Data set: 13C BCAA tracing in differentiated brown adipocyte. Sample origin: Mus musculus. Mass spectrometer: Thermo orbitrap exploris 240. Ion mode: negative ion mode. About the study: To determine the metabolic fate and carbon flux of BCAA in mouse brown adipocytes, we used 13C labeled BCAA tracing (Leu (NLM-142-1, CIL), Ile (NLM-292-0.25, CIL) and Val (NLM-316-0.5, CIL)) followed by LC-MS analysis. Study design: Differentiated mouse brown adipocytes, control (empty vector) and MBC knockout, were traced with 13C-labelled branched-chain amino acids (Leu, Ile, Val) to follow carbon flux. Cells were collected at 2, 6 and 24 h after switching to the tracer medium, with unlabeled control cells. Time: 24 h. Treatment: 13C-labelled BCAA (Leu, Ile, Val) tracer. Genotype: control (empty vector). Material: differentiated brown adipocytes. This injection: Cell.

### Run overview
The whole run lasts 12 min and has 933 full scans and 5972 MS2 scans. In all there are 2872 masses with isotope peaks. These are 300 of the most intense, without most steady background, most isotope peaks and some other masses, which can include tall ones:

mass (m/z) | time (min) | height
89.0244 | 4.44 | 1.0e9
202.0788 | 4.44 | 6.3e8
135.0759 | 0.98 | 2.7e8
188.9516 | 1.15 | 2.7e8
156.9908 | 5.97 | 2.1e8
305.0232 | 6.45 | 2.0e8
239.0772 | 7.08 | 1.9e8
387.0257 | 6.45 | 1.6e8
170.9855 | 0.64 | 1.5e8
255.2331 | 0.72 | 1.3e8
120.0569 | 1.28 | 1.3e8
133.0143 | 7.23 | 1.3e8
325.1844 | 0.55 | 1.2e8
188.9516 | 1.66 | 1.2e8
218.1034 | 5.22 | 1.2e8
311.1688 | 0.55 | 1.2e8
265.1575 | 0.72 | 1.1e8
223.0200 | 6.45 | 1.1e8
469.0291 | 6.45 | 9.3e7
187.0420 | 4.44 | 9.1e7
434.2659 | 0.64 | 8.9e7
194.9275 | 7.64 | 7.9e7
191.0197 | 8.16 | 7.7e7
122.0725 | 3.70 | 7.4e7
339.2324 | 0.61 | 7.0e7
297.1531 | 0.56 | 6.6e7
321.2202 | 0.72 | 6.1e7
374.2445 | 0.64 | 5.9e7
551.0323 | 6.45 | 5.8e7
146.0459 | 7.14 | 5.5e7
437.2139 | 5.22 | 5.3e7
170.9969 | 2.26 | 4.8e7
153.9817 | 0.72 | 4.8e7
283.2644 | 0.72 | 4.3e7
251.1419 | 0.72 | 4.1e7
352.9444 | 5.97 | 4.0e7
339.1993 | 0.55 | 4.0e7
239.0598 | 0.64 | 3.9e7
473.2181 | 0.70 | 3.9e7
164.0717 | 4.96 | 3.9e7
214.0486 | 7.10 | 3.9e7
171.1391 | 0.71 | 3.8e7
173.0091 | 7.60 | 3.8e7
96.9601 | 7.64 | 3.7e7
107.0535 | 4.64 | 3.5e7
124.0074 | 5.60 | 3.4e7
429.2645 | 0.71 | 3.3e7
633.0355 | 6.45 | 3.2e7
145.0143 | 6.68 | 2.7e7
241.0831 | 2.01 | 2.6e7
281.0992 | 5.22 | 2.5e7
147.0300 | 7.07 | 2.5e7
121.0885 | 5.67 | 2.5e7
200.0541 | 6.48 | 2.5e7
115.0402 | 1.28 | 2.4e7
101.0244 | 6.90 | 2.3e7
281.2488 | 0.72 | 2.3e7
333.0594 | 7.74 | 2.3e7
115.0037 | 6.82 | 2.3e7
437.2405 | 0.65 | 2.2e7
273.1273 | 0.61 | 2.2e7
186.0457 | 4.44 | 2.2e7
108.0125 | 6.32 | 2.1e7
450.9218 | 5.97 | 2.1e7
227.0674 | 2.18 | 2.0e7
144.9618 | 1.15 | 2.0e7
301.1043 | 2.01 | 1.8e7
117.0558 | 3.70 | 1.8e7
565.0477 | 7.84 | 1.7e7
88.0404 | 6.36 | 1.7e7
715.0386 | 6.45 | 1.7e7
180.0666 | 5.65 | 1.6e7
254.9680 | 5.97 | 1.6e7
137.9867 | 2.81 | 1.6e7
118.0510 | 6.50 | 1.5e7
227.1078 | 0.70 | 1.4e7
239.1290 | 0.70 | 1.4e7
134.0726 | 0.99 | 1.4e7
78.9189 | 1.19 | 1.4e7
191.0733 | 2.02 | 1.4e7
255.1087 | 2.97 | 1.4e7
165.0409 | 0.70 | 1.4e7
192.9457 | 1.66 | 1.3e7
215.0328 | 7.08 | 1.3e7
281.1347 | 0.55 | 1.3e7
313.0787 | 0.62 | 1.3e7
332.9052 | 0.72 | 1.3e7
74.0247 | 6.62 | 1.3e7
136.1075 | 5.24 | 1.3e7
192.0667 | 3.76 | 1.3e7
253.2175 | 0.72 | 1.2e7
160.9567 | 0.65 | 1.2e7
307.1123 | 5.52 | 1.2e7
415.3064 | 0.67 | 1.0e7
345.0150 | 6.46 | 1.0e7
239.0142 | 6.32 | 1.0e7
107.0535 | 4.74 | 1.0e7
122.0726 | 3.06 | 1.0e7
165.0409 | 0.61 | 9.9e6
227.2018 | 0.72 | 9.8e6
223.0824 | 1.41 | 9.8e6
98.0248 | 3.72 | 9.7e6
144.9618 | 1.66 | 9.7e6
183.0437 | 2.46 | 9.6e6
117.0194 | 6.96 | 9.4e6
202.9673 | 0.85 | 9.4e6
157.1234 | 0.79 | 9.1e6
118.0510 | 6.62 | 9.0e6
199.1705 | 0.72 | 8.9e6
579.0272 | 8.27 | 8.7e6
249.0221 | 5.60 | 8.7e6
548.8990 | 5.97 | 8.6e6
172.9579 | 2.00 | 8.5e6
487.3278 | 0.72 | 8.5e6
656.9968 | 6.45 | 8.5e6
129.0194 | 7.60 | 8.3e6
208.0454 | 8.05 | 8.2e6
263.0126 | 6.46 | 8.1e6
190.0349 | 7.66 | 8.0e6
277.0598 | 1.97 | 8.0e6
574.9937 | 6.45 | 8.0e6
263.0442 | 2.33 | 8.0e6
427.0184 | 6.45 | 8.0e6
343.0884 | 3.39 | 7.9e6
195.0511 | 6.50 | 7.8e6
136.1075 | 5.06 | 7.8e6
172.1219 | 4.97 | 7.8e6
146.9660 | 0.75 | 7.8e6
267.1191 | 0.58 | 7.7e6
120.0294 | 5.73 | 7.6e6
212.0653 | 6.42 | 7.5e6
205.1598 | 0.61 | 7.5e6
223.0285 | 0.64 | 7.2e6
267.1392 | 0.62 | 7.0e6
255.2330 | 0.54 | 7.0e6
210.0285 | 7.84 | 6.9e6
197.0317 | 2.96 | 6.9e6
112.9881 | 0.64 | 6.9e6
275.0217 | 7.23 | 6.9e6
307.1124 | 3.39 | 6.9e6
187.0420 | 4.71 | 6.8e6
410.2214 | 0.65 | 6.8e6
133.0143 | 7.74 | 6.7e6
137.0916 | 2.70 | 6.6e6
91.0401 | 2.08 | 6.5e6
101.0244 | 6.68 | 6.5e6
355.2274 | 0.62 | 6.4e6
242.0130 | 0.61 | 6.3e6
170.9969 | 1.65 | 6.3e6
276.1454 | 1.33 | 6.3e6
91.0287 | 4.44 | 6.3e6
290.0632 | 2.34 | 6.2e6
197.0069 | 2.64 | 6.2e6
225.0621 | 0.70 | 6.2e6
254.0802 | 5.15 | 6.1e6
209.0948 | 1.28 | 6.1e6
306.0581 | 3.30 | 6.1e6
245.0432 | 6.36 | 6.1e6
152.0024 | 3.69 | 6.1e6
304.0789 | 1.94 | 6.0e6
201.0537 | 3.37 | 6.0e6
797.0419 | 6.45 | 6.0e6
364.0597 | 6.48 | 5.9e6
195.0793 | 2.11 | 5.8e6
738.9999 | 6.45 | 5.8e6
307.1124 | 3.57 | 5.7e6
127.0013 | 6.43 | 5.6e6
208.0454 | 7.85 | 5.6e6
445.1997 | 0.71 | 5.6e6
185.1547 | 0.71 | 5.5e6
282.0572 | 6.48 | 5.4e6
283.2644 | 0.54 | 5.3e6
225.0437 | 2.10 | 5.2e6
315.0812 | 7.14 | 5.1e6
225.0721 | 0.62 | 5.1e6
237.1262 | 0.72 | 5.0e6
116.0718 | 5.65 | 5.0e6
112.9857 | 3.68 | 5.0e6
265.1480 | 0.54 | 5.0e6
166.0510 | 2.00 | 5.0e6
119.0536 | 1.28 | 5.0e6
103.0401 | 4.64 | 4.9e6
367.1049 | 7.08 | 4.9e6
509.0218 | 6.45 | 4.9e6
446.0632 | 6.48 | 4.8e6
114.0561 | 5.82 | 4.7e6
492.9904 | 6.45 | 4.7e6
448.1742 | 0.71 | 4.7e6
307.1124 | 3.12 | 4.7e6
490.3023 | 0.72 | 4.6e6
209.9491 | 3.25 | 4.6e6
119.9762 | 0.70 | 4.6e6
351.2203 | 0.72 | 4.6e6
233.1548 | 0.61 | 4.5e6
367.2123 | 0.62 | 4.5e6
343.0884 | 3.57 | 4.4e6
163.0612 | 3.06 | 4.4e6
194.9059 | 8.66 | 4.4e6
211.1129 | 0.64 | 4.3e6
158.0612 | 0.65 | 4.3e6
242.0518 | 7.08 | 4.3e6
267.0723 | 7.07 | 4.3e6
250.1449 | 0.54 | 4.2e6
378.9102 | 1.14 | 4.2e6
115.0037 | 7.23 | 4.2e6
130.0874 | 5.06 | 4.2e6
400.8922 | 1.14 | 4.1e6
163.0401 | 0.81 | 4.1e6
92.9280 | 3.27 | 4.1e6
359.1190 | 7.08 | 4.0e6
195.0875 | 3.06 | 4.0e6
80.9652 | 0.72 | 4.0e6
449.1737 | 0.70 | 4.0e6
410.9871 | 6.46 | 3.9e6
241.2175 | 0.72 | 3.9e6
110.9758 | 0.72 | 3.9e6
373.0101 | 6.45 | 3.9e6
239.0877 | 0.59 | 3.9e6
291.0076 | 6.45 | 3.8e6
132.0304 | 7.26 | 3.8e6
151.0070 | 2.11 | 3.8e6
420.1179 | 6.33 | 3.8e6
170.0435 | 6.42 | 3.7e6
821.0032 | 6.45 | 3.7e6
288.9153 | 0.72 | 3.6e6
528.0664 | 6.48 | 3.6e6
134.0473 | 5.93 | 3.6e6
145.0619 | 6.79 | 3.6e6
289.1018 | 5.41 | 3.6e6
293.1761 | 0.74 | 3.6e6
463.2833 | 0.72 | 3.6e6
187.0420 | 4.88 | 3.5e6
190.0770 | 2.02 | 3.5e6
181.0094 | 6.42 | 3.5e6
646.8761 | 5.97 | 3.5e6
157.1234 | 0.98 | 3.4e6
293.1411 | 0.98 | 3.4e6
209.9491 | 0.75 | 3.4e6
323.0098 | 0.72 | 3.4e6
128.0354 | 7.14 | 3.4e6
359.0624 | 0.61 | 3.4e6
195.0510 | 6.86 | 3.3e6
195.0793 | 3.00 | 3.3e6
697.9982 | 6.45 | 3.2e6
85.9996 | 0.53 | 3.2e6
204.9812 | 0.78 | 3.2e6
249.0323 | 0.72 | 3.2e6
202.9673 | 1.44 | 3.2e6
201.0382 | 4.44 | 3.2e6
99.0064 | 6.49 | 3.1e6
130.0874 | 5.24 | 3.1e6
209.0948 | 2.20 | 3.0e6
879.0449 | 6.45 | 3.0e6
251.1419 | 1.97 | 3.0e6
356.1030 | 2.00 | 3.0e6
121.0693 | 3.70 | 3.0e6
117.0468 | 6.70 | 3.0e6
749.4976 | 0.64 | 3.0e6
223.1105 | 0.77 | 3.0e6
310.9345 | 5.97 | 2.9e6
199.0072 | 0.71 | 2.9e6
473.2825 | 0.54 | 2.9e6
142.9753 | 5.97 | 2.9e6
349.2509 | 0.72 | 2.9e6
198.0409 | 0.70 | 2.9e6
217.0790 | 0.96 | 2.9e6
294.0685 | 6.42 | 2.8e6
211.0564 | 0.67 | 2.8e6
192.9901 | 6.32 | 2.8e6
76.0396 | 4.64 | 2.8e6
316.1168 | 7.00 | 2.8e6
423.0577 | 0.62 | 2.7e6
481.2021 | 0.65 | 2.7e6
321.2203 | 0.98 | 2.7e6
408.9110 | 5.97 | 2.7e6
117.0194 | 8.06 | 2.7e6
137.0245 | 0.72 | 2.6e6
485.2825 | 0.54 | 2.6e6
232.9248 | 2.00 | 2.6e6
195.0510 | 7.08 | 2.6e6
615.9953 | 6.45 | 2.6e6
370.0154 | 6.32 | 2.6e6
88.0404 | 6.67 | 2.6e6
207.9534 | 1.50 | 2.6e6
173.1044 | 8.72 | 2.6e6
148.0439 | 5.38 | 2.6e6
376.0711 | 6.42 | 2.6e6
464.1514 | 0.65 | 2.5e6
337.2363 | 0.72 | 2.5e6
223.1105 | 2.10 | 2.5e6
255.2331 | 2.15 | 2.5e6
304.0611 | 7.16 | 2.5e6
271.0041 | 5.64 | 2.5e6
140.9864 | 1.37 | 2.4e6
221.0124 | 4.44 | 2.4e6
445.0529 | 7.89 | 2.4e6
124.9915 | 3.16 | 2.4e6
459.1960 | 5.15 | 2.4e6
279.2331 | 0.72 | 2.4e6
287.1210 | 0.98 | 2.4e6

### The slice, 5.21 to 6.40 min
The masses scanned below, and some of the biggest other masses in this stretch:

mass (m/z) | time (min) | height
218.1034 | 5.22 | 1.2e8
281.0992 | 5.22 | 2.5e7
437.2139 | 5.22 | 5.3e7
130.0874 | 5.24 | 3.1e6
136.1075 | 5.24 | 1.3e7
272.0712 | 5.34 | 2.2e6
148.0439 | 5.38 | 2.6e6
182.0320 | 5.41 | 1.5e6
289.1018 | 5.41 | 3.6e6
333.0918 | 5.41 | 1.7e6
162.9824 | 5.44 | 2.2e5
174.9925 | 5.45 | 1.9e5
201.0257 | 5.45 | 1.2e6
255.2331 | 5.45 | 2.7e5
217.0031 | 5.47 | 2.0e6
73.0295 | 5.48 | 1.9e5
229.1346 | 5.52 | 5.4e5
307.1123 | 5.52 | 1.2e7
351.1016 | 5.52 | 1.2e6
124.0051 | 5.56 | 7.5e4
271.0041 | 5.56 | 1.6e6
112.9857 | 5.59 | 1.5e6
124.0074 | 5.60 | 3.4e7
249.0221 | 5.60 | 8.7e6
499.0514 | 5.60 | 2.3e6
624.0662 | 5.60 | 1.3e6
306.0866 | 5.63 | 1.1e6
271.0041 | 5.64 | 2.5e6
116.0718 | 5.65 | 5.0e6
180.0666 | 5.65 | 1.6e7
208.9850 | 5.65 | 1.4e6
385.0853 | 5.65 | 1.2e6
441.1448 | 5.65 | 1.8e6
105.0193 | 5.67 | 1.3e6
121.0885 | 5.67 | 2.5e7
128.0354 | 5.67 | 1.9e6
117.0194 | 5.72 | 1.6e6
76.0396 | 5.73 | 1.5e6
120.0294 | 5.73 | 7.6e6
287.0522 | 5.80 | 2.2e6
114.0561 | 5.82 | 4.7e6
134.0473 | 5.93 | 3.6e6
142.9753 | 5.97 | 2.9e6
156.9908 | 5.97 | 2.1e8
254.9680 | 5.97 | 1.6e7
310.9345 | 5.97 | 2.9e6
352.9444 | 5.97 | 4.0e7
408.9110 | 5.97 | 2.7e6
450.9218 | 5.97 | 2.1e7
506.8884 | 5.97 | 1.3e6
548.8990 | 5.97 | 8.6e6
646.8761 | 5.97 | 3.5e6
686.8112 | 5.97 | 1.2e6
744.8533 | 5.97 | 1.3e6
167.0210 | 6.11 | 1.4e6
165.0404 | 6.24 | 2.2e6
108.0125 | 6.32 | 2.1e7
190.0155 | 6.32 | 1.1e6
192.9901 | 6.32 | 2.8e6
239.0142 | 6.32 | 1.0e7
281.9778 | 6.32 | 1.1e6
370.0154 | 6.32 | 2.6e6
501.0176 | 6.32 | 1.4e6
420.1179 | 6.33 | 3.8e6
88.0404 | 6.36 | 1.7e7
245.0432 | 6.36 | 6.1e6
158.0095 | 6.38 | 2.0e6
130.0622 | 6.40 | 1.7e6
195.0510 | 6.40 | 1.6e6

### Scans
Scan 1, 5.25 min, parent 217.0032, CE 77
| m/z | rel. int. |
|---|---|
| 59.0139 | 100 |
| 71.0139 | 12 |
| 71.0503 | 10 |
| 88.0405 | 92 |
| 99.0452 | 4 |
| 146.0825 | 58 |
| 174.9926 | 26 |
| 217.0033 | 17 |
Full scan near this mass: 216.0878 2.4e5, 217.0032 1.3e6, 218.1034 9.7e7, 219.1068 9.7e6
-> Losses from the precursor: C2H2O to 174.9926. Fragments with one fitting formula: 71.0139 C3H3O2-, 59.0139 C2H3O2-. Formula: undetermined. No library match.

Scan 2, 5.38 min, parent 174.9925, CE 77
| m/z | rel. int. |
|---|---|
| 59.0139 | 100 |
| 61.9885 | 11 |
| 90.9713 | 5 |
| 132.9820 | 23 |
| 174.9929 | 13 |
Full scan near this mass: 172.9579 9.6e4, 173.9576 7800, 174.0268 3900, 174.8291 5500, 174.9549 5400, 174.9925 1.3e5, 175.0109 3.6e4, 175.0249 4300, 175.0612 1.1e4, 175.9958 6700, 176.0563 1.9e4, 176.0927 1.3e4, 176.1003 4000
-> Losses from the precursor: C2H2O to 132.9820. Fragments with one fitting formula: 59.0139 C2H3O2-. Formula: undetermined. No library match.

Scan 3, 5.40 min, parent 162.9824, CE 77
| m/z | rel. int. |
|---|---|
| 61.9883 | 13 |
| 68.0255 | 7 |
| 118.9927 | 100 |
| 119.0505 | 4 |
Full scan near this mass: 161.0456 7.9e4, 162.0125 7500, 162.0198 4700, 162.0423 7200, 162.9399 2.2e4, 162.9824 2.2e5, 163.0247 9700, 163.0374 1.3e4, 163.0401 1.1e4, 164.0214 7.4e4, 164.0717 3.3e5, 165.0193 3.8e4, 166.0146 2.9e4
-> Ion formula probably C3F5O2-.
Assigned peaks:
118.9927 = C2F5- loss of CO2

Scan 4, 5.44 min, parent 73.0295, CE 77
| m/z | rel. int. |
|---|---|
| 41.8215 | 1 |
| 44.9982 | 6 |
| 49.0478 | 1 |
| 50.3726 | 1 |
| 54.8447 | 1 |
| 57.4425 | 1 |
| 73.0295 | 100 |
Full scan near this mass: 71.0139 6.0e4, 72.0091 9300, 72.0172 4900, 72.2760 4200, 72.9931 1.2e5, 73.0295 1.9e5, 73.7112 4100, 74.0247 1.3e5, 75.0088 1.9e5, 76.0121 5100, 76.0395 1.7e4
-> Ion formula C3H5O2-; adduct and structure open. A better scan would help confirm this.

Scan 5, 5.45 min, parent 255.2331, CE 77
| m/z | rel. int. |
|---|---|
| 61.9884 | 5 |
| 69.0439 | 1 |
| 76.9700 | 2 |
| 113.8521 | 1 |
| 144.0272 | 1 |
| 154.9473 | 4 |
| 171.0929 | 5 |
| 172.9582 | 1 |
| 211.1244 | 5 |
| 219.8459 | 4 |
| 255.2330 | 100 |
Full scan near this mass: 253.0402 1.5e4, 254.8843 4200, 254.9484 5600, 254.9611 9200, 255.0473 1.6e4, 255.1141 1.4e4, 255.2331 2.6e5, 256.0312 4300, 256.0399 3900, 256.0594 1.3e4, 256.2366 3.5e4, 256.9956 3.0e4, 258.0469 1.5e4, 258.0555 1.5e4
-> Ion formula C16H31O2-; adduct and structure open.

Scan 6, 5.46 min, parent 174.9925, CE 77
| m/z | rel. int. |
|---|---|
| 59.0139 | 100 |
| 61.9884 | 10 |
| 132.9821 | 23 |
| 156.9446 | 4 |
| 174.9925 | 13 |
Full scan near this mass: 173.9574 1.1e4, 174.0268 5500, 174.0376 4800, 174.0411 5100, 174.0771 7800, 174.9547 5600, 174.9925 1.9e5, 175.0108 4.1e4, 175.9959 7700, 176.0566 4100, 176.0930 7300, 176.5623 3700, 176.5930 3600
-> Losses from the precursor: C2H2O to 132.9821. Fragments with one fitting formula: 59.0139 C2H3O2-. Formula: undetermined. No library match.

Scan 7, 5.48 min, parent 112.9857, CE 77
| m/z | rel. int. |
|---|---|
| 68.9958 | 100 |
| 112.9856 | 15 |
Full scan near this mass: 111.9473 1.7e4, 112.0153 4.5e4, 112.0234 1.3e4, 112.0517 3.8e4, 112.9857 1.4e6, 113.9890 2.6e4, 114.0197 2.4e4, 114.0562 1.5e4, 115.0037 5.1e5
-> [M-H]- of C2HF3O2, probably Trifluoroacetic acid, O=C(O)C(F)(F)F. Class: Carboxylic acids and derivatives.
Assigned peaks:
68.9958 = CF3- loss of CO2
112.9856 = C2F3O2- (precursor)
Candidates for C2HF3O2 [M-H]-, with the chance of each:
Trifluoroacetic acid, O=C(O)C(F)(F)F, p=82%
something else, p=18%

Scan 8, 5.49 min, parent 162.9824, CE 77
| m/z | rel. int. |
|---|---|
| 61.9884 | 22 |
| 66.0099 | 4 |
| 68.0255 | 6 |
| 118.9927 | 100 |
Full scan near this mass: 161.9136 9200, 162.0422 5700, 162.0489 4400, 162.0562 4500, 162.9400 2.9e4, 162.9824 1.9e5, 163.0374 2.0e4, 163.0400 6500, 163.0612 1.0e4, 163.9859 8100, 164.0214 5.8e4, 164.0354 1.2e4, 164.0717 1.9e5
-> Ion formula probably C3F5O2-.
Assigned peaks:
118.9927 = C2F5- loss of CO2

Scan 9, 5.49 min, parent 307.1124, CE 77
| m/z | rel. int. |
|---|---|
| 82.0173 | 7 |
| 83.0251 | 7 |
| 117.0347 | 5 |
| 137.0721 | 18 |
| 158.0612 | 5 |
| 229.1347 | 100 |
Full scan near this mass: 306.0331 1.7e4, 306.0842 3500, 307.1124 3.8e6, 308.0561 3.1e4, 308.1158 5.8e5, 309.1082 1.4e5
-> [M-H]- of C15H20N2O3S, probably benzylpenilloic acid, CC1(C)SC(CNC(=O)Cc2ccccc2)NC1C(=O)O. Class: Carboxylic acids and derivatives.
Assigned peaks:
83.0251 = C3H3N2O-
117.0347 = C8H5O- (*C(=O)Cc1ccccc1)
137.0721 = C7H9N2O-
158.0612 = C10H8NO-
229.1347 = C14H17N2O- loss of CH2O2S
Candidates for C15H20N2O3S [M-H]-, with the chance of each:
benzylpenilloic acid, CC1(C)SC(CNC(=O)Cc2ccccc2)NC1C(=O)O, p=73%
something else, p=27%

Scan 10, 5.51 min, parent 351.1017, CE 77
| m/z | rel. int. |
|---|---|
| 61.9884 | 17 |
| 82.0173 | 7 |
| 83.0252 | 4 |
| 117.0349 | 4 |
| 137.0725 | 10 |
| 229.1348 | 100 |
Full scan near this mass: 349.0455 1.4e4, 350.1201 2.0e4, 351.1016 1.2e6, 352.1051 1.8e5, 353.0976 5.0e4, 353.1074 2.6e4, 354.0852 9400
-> Ion formula C16H19N2O5S-; adduct and structure open.
Assigned peaks:
83.0252 = C3H3N2O-
117.0349 = C8H5O-
137.0725 = C7H9N2O-
229.1348 = C14H17N2O-

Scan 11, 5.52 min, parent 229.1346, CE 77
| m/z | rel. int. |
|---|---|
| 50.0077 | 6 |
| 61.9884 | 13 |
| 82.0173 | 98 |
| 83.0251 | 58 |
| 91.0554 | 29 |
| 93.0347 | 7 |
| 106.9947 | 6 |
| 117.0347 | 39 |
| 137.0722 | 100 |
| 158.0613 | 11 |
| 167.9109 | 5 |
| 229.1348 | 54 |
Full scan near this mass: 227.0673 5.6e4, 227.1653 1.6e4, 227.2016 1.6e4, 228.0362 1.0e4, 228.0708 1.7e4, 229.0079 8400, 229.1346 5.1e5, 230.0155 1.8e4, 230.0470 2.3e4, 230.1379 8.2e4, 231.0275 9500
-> Comes out with scan 9, which has this ion among its fragments, so it may be a piece broken off in the ion source. Going by this scan only: Ion formula C14H17N2O-; adduct and structure open.
Assigned peaks:
82.0173 = C3H2N2O-•
83.0251 = C3H3N2O-
91.0554 = C7H7-
93.0347 = C6H5O-
117.0347 = C8H5O-
137.0722 = C7H9N2O- loss of C7H8
158.0613 = C10H8NO- loss of C4H9N
229.1348 = C14H17N2O- (precursor)

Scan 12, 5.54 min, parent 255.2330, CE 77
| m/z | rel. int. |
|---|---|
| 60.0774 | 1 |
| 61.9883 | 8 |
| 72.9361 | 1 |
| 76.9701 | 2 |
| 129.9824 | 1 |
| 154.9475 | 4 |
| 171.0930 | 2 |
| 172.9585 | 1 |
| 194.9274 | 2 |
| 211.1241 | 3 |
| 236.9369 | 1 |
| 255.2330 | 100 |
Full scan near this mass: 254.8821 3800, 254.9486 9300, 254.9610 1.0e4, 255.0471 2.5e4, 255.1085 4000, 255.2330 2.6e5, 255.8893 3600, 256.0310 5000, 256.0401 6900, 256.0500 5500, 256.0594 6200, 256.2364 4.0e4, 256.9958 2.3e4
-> Ion formula C16H31O2-; adduct and structure open.

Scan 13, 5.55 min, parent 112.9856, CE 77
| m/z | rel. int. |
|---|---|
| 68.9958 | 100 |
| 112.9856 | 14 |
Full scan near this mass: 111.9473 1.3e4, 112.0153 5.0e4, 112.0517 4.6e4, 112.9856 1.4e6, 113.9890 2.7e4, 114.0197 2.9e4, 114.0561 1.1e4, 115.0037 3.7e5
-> [M-H]- of C2HF3O2, probably Trifluoroacetic acid, O=C(O)C(F)(F)F.
Assigned peaks:
68.9958 = CF3- loss of CO2
112.9856 = C2F3O2- (precursor)
Candidates for C2HF3O2 [M-H]-, with the chance of each:
Trifluoroacetic acid, O=C(O)C(F)(F)F, p=82%
something else, p=18%

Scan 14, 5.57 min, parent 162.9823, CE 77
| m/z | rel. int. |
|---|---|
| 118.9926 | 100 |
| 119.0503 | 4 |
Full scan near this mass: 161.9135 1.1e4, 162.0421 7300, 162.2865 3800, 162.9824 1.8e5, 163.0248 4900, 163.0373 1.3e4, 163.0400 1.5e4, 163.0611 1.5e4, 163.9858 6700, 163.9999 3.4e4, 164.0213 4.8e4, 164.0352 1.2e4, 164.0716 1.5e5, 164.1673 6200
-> [M-H]- of C3HF5O2, probably PFPrA, O=C(O)C(F)(F)C(F)(F)F. A better scan would help confirm this.
Assigned peaks:
118.9926 = C2F5- loss of CO2
Candidates for C3HF5O2 [M-H]-, with the chance of each:
PFPrA, O=C(O)C(F)(F)C(F)(F)F, p=81%
something else, p=19%

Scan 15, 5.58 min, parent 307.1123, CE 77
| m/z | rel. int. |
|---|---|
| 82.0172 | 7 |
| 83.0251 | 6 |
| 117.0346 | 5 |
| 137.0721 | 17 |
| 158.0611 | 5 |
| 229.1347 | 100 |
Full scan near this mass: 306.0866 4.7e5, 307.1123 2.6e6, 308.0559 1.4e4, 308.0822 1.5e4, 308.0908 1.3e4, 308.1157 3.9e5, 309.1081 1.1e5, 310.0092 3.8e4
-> [M-H]- of C15H20N2O3S, probably benzylpenilloic acid, CC1(C)SC(CNC(=O)Cc2ccccc2)NC1C(=O)O. Class: Carboxylic acids and derivatives.
Assigned peaks:
83.0251 = C3H3N2O-
117.0346 = C8H5O- (*C(=O)Cc1ccccc1)
137.0721 = C7H9N2O-
158.0611 = C10H8NO-
229.1347 = C14H17N2O- loss of CH2O2S
Candidates for C15H20N2O3S [M-H]-, with the chance of each:
benzylpenilloic acid, CC1(C)SC(CNC(=O)Cc2ccccc2)NC1C(=O)O, p=73%
something else, p=27%

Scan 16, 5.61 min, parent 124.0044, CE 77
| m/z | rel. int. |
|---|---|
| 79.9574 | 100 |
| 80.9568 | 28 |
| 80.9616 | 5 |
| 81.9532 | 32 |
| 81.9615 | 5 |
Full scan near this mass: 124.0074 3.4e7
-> Likely inorganic or metal-containing ion.

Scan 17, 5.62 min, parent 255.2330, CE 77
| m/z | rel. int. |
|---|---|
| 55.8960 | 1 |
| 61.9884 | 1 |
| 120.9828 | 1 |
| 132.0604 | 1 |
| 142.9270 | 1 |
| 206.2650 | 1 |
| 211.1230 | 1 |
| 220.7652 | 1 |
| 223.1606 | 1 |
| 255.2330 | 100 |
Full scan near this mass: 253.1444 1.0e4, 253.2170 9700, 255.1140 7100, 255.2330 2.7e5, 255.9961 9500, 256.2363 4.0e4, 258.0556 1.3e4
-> Ion formula probably C16H31O2-.

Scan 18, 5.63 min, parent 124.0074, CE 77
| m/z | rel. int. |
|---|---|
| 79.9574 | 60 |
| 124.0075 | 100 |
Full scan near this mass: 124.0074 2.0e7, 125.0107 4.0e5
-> Best structure, with high confidence: Taurine, NCCS(=O)(=O)O (C2H7NO3S, [M-H]-). Class: Organic sulfonic acids and derivatives.
Candidates for C2H7NO3S [M-H]-, with the chance of each:
Taurine, NCCS(=O)(=O)O, p=97%
something else, p=3%

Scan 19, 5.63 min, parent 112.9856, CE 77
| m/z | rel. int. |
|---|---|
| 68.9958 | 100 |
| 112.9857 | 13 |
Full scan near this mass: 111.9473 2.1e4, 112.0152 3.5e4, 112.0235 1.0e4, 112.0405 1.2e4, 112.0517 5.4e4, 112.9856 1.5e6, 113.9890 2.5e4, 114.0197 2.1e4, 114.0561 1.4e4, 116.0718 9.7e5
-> [M-H]- of C2HF3O2, probably Trifluoroacetic acid, O=C(O)C(F)(F)F. Class: Carboxylic acids and derivatives.
Assigned peaks:
68.9958 = CF3- loss of CO2
112.9857 = C2F3O2- (precursor)
Candidates for C2HF3O2 [M-H]-, with the chance of each:
Trifluoroacetic acid, O=C(O)C(F)(F)F, p=77%
something else, p=23%

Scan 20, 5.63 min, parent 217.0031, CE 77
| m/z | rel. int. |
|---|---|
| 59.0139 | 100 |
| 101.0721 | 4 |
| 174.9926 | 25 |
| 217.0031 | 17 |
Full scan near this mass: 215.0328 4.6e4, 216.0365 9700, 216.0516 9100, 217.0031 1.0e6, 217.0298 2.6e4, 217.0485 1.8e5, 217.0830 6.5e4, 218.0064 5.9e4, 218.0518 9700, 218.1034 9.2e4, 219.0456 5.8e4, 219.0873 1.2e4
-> Losses from the precursor: C2H2O to 174.9926. Fragments with one fitting formula: 59.0139 C2H3O2-. Tentative formulas, best first: C4H11O6P2-, score 0.11. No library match.

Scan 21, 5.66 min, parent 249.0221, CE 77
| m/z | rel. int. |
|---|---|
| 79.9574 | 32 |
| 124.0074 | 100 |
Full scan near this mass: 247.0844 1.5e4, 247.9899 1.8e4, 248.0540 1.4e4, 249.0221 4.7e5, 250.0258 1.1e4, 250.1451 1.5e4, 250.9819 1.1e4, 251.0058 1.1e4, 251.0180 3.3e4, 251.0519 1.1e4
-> Appears at about the same time as scan 18, and together they fit one molecule, C2H7NO3S, as [M-H]- there and [2M-H]- here. That would make the ion C4H13N2O6S2-.
Assigned peaks:
124.0074 = C2H6NO3S-

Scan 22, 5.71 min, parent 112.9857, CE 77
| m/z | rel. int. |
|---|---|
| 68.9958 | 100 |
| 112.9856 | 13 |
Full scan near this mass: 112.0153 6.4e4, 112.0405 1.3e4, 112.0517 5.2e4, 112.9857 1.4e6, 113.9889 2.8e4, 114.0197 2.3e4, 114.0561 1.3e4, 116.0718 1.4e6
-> [M-H]- of C2HF3O2, probably Trifluoroacetic acid, O=C(O)C(F)(F)F. Class: Carboxylic acids and derivatives.
Assigned peaks:
68.9958 = CF3- loss of CO2
112.9856 = C2F3O2- (precursor)
Candidates for C2HF3O2 [M-H]-, with the chance of each:
Trifluoroacetic acid, O=C(O)C(F)(F)F, p=82%
something else, p=18%

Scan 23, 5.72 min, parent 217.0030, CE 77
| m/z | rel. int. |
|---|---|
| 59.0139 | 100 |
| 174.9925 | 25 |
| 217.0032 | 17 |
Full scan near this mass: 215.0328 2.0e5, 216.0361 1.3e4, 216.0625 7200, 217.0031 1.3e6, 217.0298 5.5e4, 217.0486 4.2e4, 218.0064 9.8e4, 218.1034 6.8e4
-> Losses from the precursor: C2H2O to 174.9925. Fragments with one fitting formula: 59.0139 C2H3O2-. Formula: undetermined. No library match.

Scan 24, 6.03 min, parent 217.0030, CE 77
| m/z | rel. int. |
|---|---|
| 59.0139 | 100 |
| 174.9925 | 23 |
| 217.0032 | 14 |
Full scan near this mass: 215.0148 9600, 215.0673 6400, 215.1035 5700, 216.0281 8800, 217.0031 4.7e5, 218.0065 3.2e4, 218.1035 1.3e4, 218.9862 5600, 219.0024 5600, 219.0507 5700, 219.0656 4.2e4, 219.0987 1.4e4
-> Losses from the precursor: C2H2O to 174.9925. Fragments with one fitting formula: 59.0139 C2H3O2-. Tentative formulas, best first: C4H11O6P2-, score 0.11. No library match.

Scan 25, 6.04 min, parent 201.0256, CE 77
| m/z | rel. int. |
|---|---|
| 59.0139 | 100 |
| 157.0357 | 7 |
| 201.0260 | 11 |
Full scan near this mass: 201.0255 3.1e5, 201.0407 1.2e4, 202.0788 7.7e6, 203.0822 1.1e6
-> Tentative formulas, best first: C5H13O4S2-, score 0.12. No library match.

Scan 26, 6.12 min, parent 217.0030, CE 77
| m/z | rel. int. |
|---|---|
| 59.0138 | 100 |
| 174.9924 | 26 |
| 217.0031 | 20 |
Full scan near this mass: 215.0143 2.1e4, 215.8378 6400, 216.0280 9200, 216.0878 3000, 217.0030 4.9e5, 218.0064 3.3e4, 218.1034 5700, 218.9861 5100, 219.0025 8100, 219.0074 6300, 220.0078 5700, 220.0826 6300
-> Losses from the precursor: C2H2O to 174.9924. Fragments with one fitting formula: 59.0138 C2H3O2-. Formula: undetermined. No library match.

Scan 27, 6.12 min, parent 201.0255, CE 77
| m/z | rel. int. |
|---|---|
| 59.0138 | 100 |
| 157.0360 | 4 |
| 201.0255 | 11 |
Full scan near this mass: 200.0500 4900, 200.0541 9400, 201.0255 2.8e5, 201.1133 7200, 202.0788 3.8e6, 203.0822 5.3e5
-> Tentative formulas, best first: C5H13O4S2-, score 0.12. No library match.

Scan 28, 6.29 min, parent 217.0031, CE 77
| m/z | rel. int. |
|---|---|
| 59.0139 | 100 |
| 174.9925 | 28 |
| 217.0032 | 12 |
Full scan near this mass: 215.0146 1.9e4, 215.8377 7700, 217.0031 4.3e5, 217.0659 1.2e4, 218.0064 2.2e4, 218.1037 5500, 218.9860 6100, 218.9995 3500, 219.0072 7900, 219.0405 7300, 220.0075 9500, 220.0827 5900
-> Losses from the precursor: C2H2O to 174.9925. Fragments with one fitting formula: 59.0139 C2H3O2-. Tentative formulas, best first: C4H11O6P2-, score 0.11. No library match.

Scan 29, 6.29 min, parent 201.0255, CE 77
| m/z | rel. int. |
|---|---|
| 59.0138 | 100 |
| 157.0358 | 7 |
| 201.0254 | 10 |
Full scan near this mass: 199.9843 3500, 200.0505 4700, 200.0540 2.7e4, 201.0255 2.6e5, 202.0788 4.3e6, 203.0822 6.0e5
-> Tentative formulas, best first: C5H13O4S2-, score 0.11. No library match.

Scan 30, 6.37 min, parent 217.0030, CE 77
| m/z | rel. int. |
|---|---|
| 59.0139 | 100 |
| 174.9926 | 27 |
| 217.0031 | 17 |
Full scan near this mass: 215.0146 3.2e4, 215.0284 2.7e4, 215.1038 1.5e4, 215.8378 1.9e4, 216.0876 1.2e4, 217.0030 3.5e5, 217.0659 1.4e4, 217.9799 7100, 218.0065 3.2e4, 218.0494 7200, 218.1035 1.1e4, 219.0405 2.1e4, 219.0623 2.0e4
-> Losses from the precursor: C2H2O to 174.9926. Fragments with one fitting formula: 59.0139 C2H3O2-. Tentative formulas, best first: C4H11O6P2-, score 0.15. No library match.

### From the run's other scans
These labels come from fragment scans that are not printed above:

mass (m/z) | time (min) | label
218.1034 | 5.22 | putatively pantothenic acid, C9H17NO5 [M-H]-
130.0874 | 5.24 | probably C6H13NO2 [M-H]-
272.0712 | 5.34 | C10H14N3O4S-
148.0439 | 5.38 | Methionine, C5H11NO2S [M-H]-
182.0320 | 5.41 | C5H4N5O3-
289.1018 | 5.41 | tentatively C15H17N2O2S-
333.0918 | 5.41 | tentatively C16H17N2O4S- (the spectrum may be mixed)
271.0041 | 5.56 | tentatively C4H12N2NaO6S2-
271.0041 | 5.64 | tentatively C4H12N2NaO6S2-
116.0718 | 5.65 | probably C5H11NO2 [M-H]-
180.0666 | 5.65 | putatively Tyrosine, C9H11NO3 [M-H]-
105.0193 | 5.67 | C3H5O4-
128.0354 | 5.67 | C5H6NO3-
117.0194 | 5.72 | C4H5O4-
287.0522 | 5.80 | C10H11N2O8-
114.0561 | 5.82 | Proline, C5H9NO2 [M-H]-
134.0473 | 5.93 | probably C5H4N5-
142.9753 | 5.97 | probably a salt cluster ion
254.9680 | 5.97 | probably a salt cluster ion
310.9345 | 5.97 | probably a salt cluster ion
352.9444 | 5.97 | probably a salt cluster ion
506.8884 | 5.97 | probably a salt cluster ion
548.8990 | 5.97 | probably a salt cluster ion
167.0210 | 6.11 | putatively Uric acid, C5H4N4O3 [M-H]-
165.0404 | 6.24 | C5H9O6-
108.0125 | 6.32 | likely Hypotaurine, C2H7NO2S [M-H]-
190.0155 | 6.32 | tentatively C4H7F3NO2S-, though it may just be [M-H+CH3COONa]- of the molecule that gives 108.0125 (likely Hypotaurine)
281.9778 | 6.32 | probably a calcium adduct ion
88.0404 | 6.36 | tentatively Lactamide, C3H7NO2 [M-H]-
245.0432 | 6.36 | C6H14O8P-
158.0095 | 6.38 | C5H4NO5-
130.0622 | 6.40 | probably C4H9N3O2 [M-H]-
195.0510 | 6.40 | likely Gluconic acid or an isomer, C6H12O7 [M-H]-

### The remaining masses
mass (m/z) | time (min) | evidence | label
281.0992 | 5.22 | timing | probably [M+NO3]- of the molecule that gives 218.1034 (putatively pantothenic acid)
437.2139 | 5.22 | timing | probably [2M-H]- of the molecule that gives 218.1034 (putatively pantothenic acid)
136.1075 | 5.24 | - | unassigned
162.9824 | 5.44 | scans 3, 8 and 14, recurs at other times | likely PFPrA, C3HF5O2 [M-H]- (perhaps background, or a peak's tail)
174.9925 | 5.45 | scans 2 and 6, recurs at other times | unassigned (perhaps background, or a peak's tail)
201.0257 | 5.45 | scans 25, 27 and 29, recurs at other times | unassigned (perhaps background, or a peak's tail)
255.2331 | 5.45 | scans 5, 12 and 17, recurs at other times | probably C16H31O2- (perhaps background, or a peak's tail)
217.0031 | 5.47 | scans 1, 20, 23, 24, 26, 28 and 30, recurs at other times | unassigned (perhaps background, or a peak's tail)
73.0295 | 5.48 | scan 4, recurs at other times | probably C3H5O2- (perhaps background, or a peak's tail)
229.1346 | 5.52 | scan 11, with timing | C14H17N2O-, probably an in-source fragment of the molecule that gives 307.1123 (likely benzylpenilloic acid)
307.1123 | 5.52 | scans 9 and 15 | likely benzylpenilloic acid, C15H20N2O3S [M-H]-
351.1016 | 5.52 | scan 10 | C16H19N2O5S-
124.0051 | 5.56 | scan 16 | probably an inorganic or metal-containing ion
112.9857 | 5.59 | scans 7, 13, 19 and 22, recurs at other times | likely Trifluoroacetic acid, C2HF3O2 [M-H]-, usually a lab contaminant (perhaps background, or a peak's tail)
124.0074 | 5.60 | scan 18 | Taurine, C2H7NO3S [M-H]-
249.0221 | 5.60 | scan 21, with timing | probably [2M-H]- of the molecule that gives 124.0074 (Taurine)
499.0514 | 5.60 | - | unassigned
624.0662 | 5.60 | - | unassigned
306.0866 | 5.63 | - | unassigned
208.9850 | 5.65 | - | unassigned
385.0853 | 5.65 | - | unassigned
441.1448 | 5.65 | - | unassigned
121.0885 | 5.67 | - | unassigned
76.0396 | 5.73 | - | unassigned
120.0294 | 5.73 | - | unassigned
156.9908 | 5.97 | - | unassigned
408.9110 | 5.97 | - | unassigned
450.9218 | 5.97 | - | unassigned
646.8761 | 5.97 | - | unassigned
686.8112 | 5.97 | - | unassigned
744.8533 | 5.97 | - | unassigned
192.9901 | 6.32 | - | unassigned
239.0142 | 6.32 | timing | probably [2M+Na-2H]- of the molecule that gives 108.0125 (likely Hypotaurine)
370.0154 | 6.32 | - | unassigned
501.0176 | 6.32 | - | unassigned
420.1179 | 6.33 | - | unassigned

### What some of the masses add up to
- At 5.22 min, 3 masses probably come from one molecule, putatively pantothenic acid (C9H17NO5): 218.1034 [M-H]-, 281.0992 [M+NO3]- and 437.2139 [2M-H]-.
- At 5.52 min, 2 masses probably come from one molecule, likely benzylpenilloic acid (C15H20N2O3S): 307.1123 [M-H]- and 229.1346 fragment.
- At 5.60 min, 2 masses probably come from one molecule, Taurine (C2H7NO3S): 124.0074 [M-H]- and 249.0221 [2M-H]-.
- At 6.32 min, 2 masses probably come from one molecule, likely Hypotaurine (C2H7NO2S): 108.0125 [M-H]- and 239.0142 [2M+Na-2H]-.